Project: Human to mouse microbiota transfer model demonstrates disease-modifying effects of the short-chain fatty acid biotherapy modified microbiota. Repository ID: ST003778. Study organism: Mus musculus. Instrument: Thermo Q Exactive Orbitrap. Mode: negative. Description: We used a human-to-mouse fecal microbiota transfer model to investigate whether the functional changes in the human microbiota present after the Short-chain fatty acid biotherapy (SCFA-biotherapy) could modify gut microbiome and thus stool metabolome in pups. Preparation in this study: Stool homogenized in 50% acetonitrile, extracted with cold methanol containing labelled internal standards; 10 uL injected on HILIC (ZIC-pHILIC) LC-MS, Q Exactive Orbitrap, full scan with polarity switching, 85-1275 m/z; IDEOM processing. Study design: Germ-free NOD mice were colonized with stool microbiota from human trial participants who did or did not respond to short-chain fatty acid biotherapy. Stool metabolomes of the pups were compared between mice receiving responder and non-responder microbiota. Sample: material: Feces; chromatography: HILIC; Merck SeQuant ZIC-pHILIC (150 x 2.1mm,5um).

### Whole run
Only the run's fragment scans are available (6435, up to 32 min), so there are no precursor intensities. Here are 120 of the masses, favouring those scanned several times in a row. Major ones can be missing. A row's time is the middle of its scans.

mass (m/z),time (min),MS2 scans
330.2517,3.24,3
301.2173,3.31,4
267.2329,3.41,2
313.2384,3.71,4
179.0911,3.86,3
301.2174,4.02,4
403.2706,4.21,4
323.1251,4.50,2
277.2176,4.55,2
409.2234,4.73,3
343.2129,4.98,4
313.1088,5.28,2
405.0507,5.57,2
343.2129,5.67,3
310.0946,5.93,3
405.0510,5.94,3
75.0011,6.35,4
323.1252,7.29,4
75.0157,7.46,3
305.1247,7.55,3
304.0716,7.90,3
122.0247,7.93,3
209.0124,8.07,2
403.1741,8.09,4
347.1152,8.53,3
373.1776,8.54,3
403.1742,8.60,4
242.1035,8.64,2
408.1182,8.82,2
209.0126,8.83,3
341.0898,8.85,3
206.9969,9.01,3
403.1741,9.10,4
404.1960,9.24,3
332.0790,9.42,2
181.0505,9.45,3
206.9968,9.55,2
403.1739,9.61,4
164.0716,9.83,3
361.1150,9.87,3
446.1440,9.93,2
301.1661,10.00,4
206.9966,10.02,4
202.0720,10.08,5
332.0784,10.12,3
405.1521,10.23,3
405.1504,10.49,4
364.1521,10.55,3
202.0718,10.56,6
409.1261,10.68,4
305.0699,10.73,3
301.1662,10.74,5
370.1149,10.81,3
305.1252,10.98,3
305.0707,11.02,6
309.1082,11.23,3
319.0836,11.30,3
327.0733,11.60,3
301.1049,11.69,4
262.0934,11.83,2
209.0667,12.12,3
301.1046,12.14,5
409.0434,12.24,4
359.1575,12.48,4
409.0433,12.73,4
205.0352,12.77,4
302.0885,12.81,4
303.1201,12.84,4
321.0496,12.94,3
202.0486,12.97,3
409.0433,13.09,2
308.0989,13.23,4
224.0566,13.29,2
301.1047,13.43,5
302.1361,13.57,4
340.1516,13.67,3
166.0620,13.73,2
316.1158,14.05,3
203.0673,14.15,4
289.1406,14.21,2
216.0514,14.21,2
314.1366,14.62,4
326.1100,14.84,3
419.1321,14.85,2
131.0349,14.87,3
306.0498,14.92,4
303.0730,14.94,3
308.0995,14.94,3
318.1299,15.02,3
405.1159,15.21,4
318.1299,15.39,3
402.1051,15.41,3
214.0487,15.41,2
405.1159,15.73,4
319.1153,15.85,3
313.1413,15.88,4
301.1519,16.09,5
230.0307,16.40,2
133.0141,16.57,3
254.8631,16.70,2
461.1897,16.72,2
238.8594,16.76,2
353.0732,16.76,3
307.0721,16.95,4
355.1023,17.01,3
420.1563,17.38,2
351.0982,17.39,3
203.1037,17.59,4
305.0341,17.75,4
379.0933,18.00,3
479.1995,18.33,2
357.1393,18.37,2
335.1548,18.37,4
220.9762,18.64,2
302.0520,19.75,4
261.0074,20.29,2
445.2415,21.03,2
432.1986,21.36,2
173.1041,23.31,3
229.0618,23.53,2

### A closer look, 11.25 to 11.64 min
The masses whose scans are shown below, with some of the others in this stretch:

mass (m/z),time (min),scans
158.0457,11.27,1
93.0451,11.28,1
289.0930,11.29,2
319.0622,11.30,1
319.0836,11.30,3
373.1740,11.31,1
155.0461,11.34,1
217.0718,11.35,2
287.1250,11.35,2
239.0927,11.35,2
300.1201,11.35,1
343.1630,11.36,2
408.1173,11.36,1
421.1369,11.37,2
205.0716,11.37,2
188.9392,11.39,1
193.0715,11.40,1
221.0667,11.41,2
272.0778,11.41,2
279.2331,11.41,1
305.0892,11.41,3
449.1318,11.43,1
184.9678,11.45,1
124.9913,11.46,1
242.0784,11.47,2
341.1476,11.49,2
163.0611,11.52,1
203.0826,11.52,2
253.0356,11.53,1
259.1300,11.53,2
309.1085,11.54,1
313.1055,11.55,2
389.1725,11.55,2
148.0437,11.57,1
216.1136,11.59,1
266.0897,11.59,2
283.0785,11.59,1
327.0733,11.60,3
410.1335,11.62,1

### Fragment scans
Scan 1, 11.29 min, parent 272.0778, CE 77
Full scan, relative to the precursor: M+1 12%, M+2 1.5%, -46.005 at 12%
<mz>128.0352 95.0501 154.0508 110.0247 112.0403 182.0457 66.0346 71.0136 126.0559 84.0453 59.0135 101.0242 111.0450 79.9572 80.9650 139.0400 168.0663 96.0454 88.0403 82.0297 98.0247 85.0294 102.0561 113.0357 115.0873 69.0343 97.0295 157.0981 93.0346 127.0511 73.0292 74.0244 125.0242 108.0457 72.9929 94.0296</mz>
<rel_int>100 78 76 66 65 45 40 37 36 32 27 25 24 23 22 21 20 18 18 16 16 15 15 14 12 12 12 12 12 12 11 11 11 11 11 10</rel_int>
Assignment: Composition C11H14NO7-; not identified further. Another ion of the same compound would help confirm this.
Peak formulas, by exact mass: 59.0135 C2H3O2-; 66.0346 C4H4N-; 69.0343 C4H5O-; 71.0136 C3H3O2-; 72.9929 C2HO3- loss of C9H13NO4; 73.0292 C3H5O2- loss of C8H9NO5; 74.0244 C2H4NO2- loss of C9H10O5; 82.0297 C4H4NO- loss of C7H10O6; 84.0453 C4H6NO- loss of C7H8O6; 85.0294 C4H5O2- loss of C7H9NO5; 88.0403 C3H6NO2- loss of C8H8O5; 93.0346 C6H5O- loss of C5H9NO6; 94.0296 C5H4NO- loss of C6H10O6; 95.0501 C6H7O- loss of C5H7NO6; 96.0454 C5H6NO- loss of C6H8O6; 97.0295 C5H5O2- loss of C6H9NO5; 98.0247 C4H4NO2- loss of C7H10O5; 101.0242 C4H5O3- loss of C7H9NO4; 102.0561 C4H8NO2- loss of C7H6O5; 108.0457 C6H6NO- loss of C5H8O6; 110.0247 C5H4NO2- loss of C6H10O5; 111.0450 C6H7O2- loss of C5H7NO5; 112.0403 C5H6NO2- loss of C6H8O5; 125.0242 C6H5O3- loss of C5H9NO4; 126.0559 C6H8NO2- loss of C5H6O5; 128.0352 C5H6NO3- loss of C6H8O4; 139.0400 C7H7O3- loss of C4H7NO4; 154.0508 C7H8NO3- loss of C4H6O4; 168.0663 C8H10NO3- loss of C3H4O4; 182.0457 C8H8NO4- loss of C3H6O3

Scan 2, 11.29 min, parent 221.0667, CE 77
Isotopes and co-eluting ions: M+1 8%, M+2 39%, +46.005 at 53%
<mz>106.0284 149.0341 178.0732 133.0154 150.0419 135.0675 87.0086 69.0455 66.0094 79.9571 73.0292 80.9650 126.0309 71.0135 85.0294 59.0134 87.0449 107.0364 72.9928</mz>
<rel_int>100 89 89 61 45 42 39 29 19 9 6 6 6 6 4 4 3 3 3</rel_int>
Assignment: Ion formula probably C8H13O7-. Some main peaks are unassigned, so the spectrum may be mixed.

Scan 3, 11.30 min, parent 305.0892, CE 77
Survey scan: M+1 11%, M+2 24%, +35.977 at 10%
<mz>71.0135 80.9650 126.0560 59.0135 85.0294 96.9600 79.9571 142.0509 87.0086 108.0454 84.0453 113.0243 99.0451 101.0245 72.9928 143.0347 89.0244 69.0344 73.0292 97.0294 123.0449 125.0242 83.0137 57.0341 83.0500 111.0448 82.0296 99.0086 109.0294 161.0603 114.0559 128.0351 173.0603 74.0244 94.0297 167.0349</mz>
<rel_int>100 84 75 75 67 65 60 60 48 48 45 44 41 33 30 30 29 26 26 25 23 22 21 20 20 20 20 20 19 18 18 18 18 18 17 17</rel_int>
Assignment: Low-mass fragments fit 143.0347 C6H7O4-, 142.0509 C6H8NO3-, 128.0351 C5H6NO3-, 126.0560 C6H8NO2-, 125.0242 C6H5O3-, 123.0449 C7H7O2-, 114.0559 C5H8NO2-, 113.0243 C5H5O3-, 111.0448 C6H7O2-, 109.0294 C6H5O2-, 108.0454 C6H6NO-, 101.0245 C4H5O3-, 99.0451 C5H7O2-, 99.0086 C4H3O3-, 97.0294 C5H5O2-, 94.0297 C5H4NO-, 89.0244 C3H5O3-, 87.0086 C3H3O3-, 85.0294 C4H5O2-, 84.0453 C4H6NO-, 83.0500 C5H7O-, 83.0137 C4H3O2-, 82.0296 C4H4NO-, 74.0244 C2H4NO2-, 73.0292 C3H5O2-, 72.9928 C2HO3-, 71.0135 C3H3O2-, 69.0344 C4H5O-, 59.0135 C2H3O2-, 57.0341 C3H5O-. Often a marker: 113.0243 (hexuronic acid or hexose fragment), 89.0244 (lactate), 74.0244 (glycinate); isomers are possible. No formula scored well. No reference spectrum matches.

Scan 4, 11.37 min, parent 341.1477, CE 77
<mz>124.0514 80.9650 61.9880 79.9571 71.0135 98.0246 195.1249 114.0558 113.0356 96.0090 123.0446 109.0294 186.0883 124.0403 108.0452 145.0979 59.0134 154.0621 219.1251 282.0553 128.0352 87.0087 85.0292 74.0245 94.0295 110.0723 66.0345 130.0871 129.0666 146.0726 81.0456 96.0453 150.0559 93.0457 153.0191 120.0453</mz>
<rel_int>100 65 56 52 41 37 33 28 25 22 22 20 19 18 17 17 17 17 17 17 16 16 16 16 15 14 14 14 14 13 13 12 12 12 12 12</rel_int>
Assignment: Low-mass fragments fit 154.0621 C6H8N3O2-, 145.0979 C6H13N2O2-, 130.0871 C6H12NO2-, 129.0666 C5H9N2O2-, 128.0352 C5H6NO3-, 124.0514 C5H6N3O-, 124.0403 C6H6NO2-, 114.0558 C5H8NO2-, 113.0356 C4H5N2O2-, 110.0723 C5H8N3-, 109.0294 C6H5O2-, 108.0452 C6H6NO-, 98.0246 C4H4NO2-, 96.0453 C5H6NO-, 96.0090 C4H2NO2-, 94.0295 C5H4NO-, 93.0457 C5H5N2-, 87.0087 C3H3O3-, 85.0292 C4H5O2-, 81.0456 C4H5N2-, 74.0245 C2H4NO2-, 71.0135 C3H3O2-, 66.0345 C4H4N-, 59.0134 C2H3O2-. Often a marker: 74.0245 (glycinate); isomers are possible. No formula scored well. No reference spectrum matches. The spectrum may be mixed.

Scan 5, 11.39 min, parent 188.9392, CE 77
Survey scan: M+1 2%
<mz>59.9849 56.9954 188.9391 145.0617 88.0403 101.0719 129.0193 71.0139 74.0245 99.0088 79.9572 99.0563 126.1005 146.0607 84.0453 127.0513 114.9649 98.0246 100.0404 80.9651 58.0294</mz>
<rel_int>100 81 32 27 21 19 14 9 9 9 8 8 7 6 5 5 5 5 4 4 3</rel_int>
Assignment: No formula scored well. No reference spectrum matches.

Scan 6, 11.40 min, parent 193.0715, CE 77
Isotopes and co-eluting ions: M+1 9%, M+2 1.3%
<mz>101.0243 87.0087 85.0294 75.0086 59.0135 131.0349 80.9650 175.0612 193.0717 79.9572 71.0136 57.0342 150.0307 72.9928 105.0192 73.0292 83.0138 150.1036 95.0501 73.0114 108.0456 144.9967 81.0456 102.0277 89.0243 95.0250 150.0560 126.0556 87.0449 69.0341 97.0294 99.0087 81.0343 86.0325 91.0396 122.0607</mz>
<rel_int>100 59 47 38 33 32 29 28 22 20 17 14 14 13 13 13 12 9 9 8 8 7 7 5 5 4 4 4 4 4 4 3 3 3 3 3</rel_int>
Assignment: Ion C7H13O6-, likely [M-H]- of C7H14O6; structure open.
Peak formulas, by exact mass: 57.0342 C3H5O- loss of C4H8O5; 59.0135 C2H3O2- loss of C5H10O4; 71.0136 C3H3O2- loss of C4H10O4; 72.9928 C2HO3- loss of C5H12O3; 73.0292 C3H5O2- loss of C4H8O4; 75.0086 C2H3O3- loss of C5H10O3; 83.0138 C4H3O2-; 85.0294 C4H5O2- loss of C3H8O4; 87.0087 C3H3O3- loss of C4H10O3; 89.0243 C3H5O3- loss of C4H8O3; 95.0501 C6H7O-; 101.0243 C4H5O3- loss of C3H8O3; 105.0192 C3H5O4- loss of C4H8O2; 131.0349 C5H7O4- loss of C2H6O2; 175.0612 C7H11O5- loss of H2O; 193.0717 C7H13O6- precursor
Candidates for C7H14O6 [M-H]-, with the chance of each: 2,4,5,6-tetrahydroxyheptanoic acid, CC(O)C(O)C(O)CC(O)C(=O)O, p=0.11; 2-(hydroxymethyl)-6-methyloxane-2,3,4,5-tetrol, CC1OC(O)(CO)C(O)C(O)C1O, p=0.05; 3,4,5,6-tetrahydroxyheptanoic acid, CC(O)C(O)C(O)C(O)CC(=O)O, p=0.03; other, p=0.81

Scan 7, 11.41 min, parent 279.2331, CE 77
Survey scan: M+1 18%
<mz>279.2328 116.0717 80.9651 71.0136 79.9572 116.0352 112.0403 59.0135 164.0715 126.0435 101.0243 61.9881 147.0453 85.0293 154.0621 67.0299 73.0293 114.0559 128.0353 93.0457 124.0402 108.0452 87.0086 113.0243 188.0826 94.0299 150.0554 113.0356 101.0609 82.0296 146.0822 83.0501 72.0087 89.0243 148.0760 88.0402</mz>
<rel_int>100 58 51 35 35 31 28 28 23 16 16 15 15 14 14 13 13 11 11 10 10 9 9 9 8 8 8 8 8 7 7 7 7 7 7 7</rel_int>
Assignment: Low-mass fragments fit 101.0609 C5H9O2-, 85.0293 C4H5O2-, 83.0501 C5H7O-, 73.0293 C3H5O2-, 72.0087 C2H2NO2-, 71.0136 C3H3O2-, 67.0299 C3H3N2-, 59.0135 C2H3O2-. No formula scored well. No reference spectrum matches.

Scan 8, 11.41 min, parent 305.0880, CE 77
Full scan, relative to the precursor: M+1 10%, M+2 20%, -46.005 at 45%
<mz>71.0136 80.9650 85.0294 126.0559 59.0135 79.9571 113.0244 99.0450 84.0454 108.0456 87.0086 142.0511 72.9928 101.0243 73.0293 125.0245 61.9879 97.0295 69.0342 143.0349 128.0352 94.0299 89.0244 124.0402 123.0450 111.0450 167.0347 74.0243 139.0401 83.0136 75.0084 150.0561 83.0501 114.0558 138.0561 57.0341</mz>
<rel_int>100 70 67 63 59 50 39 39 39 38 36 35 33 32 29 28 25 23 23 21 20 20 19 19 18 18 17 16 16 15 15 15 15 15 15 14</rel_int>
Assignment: Neutral losses: C6H10O5 to 143.0349, C6H12O6 to 125.0245. Low-mass fragments fit 143.0349 C6H7O4-, 142.0511 C6H8NO3-, 139.0401 C7H7O3-, 138.0561 C7H8NO2-, 128.0352 C5H6NO3-, 126.0559 C6H8NO2-, 125.0245 C6H5O3-, 124.0402 C6H6NO2-, 123.0450 C7H7O2-, 114.0558 C5H8NO2-, 113.0244 C5H5O3-, 111.0450 C6H7O2-, 108.0456 C6H6NO-, 101.0243 C4H5O3-, 99.0450 C5H7O2-, 97.0295 C5H5O2-, 94.0299 C5H4NO-, 89.0244 C3H5O3-, 87.0086 C3H3O3-, 85.0294 C4H5O2-, 84.0454 C4H6NO-, 83.0501 C5H7O-, 83.0136 C4H3O2-, 75.0084 C2H3O3-, 74.0243 C2H4NO2-, 73.0293 C3H5O2-, 72.9928 C2HO3-, 71.0136 C3H3O2-, 69.0342 C4H5O-, 59.0135 C2H3O2-, 57.0341 C3H5O-. Often a marker: 113.0244 (hexuronic acid or hexose fragment), 89.0244 (lactate), 74.0243 (glycinate); isomers are possible. No formula scored well. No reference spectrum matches.

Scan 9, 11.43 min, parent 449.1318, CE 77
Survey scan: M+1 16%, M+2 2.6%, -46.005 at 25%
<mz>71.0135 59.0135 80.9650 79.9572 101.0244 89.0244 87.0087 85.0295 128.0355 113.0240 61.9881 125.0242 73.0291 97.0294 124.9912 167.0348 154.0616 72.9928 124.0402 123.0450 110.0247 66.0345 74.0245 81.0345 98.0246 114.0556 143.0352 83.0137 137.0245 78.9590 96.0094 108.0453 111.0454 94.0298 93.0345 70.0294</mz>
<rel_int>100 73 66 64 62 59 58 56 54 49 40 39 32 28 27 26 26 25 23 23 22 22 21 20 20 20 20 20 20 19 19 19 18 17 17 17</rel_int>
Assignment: Ranked ion formulas (unconfirmed): C20H25N4O4S2- 0.52. Under C20H25N4O4S2-: assigned ions: 167.0348 C8H7O4-, 154.0616 C6H8N3O2-, 137.0245 C7H5O3-, 128.0355 C5H6NO3-, 125.0242 C6H5O3-, 124.9912 C2H5O4S-, 124.0402 C6H6NO2-, 123.0450 C7H7O2-, 114.0556 C5H8NO2-, 113.0240 C5H5O3-, 111.0454 C6H7O2-, 110.0247 C5H4NO2-, 108.0453 C6H6NO-, 101.0244 C4H5O3-, 98.0246 C4H4NO2-, 97.0294 C5H5O2-, 96.0094 C4H2NO2-, 94.0298 C5H4NO-, 93.0345 C6H5O-, 89.0244 C3H5O3-, 87.0087 C3H3O3-, 85.0295 C4H5O2-, 83.0137 C4H3O2-, 81.0345 C5H5O-, 80.9650 HO3S-, 74.0245 C2H4NO2-, 73.0291 C3H5O2-, 72.9928 C2HO3-, 71.0135 C3H3O2-, 70.0294 C3H4NO-, 66.0345 C4H4N-, 59.0135 C2H3O2-. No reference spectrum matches.

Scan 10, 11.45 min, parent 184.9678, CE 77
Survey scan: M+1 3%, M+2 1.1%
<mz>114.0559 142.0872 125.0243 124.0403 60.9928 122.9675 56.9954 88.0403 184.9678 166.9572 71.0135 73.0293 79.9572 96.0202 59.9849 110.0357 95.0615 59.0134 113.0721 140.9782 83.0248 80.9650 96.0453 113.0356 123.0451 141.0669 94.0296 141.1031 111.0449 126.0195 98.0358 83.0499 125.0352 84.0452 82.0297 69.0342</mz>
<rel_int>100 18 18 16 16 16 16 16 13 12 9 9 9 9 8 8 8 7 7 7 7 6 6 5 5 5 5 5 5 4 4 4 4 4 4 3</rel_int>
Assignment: Neutral losses: H2O to 166.9572. No formula scored well. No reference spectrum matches.

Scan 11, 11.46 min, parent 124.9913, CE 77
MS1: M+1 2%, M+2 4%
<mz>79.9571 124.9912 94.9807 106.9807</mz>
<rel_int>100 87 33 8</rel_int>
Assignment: [M-H]- of C2H6O4S, probably Isethionic acid, O=S(=O)(O)CCO. Class: Organic sulfonic acids and derivatives.
Peak formulas, by exact mass: 94.9807 CH3O3S- loss of CH2O; 106.9807 C2H3O3S- loss of H2O; 124.9912 C2H5O4S- precursor
Candidates for C2H6O4S [M-H]-, with the chance of each: Isethionic acid, O=S(=O)(O)CCO, p=0.88; other, p=0.12

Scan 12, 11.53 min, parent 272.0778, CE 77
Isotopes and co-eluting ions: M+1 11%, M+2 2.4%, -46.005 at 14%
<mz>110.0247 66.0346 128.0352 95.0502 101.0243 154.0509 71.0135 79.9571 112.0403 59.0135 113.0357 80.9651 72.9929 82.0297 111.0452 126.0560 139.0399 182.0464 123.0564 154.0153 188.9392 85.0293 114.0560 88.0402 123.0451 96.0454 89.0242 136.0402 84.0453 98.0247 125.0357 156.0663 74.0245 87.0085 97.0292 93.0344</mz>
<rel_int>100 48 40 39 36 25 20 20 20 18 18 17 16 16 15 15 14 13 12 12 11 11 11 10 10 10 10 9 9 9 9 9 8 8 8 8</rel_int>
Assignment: Composition C11H14NO7-; not identified further. Another ion of the same compound would help confirm this.
Peak formulas, by exact mass: 59.0135 C2H3O2-; 66.0346 C4H4N-; 71.0135 C3H3O2-; 72.9929 C2HO3- loss of C9H13NO4; 74.0245 C2H4NO2- loss of C9H10O5; 82.0297 C4H4NO- loss of C7H10O6; 84.0453 C4H6NO- loss of C7H8O6; 85.0293 C4H5O2- loss of C7H9NO5; 87.0085 C3H3O3- loss of C8H11NO4; 88.0402 C3H6NO2- loss of C8H8O5; 89.0242 C3H5O3- loss of C8H9NO4; 93.0344 C6H5O- loss of C5H9NO6; 95.0502 C6H7O- loss of C5H7NO6; 96.0454 C5H6NO- loss of C6H8O6; 97.0292 C5H5O2- loss of C6H9NO5; 98.0247 C4H4NO2- loss of C7H10O5; 101.0243 C4H5O3- loss of C7H9NO4; 110.0247 C5H4NO2- loss of C6H10O5; 111.0452 C6H7O2- loss of C5H7NO5; 112.0403 C5H6NO2- loss of C6H8O5; 114.0560 C5H8NO2- loss of C6H6O5; 123.0451 C7H7O2- loss of C4H7NO5; 126.0560 C6H8NO2- loss of C5H6O5; 128.0352 C5H6NO3- loss of C6H8O4; 136.0402 C7H6NO2- loss of C4H8O5; 139.0399 C7H7O3- loss of C4H7NO4; 154.0153 C6H4NO4- loss of C5H10O3; 154.0509 C7H8NO3- loss of C4H6O4; 156.0663 C7H10NO3- loss of C4H4O4; 182.0464 C8H8NO4- loss of C3H6O3

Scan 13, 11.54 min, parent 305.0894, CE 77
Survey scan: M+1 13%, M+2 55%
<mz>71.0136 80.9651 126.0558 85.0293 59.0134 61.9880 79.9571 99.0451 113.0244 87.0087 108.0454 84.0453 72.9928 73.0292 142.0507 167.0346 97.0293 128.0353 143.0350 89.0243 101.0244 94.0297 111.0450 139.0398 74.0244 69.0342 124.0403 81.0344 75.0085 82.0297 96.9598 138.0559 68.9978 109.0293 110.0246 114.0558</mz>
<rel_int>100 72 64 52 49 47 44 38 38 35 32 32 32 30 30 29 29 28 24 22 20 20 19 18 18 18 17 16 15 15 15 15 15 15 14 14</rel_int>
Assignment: Low-mass fragments fit 143.0350 C6H7O4-, 142.0507 C6H8NO3-, 139.0398 C7H7O3-, 138.0559 C7H8NO2-, 128.0353 C5H6NO3-, 126.0558 C6H8NO2-, 124.0403 C6H6NO2-, 114.0558 C5H8NO2-, 113.0244 C5H5O3-, 111.0450 C6H7O2-, 110.0246 C5H4NO2-, 109.0293 C6H5O2-, 108.0454 C6H6NO-, 101.0244 C4H5O3-, 99.0451 C5H7O2-, 97.0293 C5H5O2-, 94.0297 C5H4NO-, 89.0243 C3H5O3-, 87.0087 C3H3O3-, 85.0293 C4H5O2-, 84.0453 C4H6NO-, 82.0297 C4H4NO-, 81.0344 C5H5O-, 75.0085 C2H3O3-, 74.0244 C2H4NO2-, 73.0292 C3H5O2-, 72.9928 C2HO3-, 71.0136 C3H3O2-, 69.0342 C4H5O-, 59.0134 C2H3O2-. Often a marker: 113.0244 (hexuronic acid or hexose fragment), 89.0243 (lactate), 74.0244 (glycinate); isomers are possible. No formula scored well. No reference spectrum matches.

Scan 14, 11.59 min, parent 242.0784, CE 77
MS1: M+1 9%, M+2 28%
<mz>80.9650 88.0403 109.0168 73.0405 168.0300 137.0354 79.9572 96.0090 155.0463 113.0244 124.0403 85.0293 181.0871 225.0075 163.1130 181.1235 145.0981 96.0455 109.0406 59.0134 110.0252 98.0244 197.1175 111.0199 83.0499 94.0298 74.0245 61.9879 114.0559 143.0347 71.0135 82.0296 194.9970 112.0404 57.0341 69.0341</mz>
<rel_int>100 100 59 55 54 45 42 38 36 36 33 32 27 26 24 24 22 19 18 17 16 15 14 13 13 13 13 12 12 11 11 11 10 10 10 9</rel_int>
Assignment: Low-mass fragments fit 155.0463 C6H7N2O3-, 124.0403 C6H6NO2-, 114.0559 C5H8NO2-, 113.0244 C5H5O3-, 112.0404 C5H6NO2-, 111.0199 C4H3N2O2-, 110.0252 C5H4NO2-, 109.0406 C5H5N2O-, 98.0244 C4H4NO2-, 96.0455 C5H6NO-, 96.0090 C4H2NO2-, 94.0298 C5H4NO-, 88.0403 C3H6NO2-, 85.0293 C4H5O2-, 83.0499 C5H7O-, 82.0296 C4H4NO-, 74.0245 C2H4NO2-, 73.0405 C2H5N2O-, 71.0135 C3H3O2-, 59.0134 C2H3O2-, 57.0341 C3H5O-. Often a marker: 113.0244 (hexuronic acid or hexose fragment); isomers are possible. No formula scored well. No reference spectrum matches.

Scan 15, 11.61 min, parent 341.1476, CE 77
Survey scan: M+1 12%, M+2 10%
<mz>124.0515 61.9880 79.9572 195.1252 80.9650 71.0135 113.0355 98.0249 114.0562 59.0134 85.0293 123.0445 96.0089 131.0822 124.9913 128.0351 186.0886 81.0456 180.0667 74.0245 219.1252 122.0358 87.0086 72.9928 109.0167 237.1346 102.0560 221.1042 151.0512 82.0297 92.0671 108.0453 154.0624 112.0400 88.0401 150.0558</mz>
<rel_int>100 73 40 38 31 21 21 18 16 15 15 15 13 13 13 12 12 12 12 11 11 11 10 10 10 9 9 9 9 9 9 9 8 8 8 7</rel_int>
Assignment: Low-mass fragments fit 131.0822 C5H11N2O2-, 128.0351 C5H6NO3-, 124.0515 C5H6N3O-, 122.0358 C5H4N3O-, 114.0562 C5H8NO2-, 113.0355 C4H5N2O2-, 112.0400 C5H6NO2-, 108.0453 C6H6NO-, 102.0560 C4H8NO2-, 98.0249 C4H4NO2-, 96.0089 C4H2NO2-, 88.0401 C3H6NO2-, 87.0086 C3H3O3-, 85.0293 C4H5O2-, 82.0297 C4H4NO-, 81.0456 C4H5N2-, 74.0245 C2H4NO2-, 72.9928 C2HO3-, 71.0135 C3H3O2-, 59.0134 C2H3O2-. No formula scored well. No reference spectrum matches.

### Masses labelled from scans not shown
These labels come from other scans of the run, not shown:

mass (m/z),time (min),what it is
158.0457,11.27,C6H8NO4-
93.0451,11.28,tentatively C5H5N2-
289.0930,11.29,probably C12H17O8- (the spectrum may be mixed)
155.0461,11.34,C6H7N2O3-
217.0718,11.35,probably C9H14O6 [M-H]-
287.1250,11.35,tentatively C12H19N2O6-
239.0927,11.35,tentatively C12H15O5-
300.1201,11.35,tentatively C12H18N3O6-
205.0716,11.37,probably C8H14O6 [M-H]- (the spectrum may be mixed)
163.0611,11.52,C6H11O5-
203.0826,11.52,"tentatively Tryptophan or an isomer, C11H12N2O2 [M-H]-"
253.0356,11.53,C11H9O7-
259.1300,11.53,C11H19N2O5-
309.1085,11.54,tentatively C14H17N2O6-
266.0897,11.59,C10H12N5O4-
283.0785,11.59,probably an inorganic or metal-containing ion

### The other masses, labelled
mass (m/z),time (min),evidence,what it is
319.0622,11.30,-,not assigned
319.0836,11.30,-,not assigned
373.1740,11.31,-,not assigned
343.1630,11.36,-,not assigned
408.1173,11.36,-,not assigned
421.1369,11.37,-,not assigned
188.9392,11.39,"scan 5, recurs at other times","not assigned (perhaps background, or a peak's tail)"
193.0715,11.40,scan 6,probably C7H14O6 [M-H]-
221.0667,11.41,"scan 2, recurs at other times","tentatively C8H13O7- (the spectrum may be mixed) (perhaps background, or a peak's tail)"
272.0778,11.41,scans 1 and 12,probably C11H14NO7-
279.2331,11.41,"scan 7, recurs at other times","not assigned (perhaps background, or a peak's tail)"
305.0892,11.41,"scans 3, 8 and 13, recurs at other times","not assigned (perhaps background, or a peak's tail)"
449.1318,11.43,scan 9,not assigned
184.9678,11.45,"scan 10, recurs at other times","not assigned (perhaps background, or a peak's tail)"
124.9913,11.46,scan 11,"likely Isethionic acid, C2H6O4S [M-H]-"
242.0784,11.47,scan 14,not assigned
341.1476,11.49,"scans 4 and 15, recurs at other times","not assigned (perhaps background, or a peak's tail)"
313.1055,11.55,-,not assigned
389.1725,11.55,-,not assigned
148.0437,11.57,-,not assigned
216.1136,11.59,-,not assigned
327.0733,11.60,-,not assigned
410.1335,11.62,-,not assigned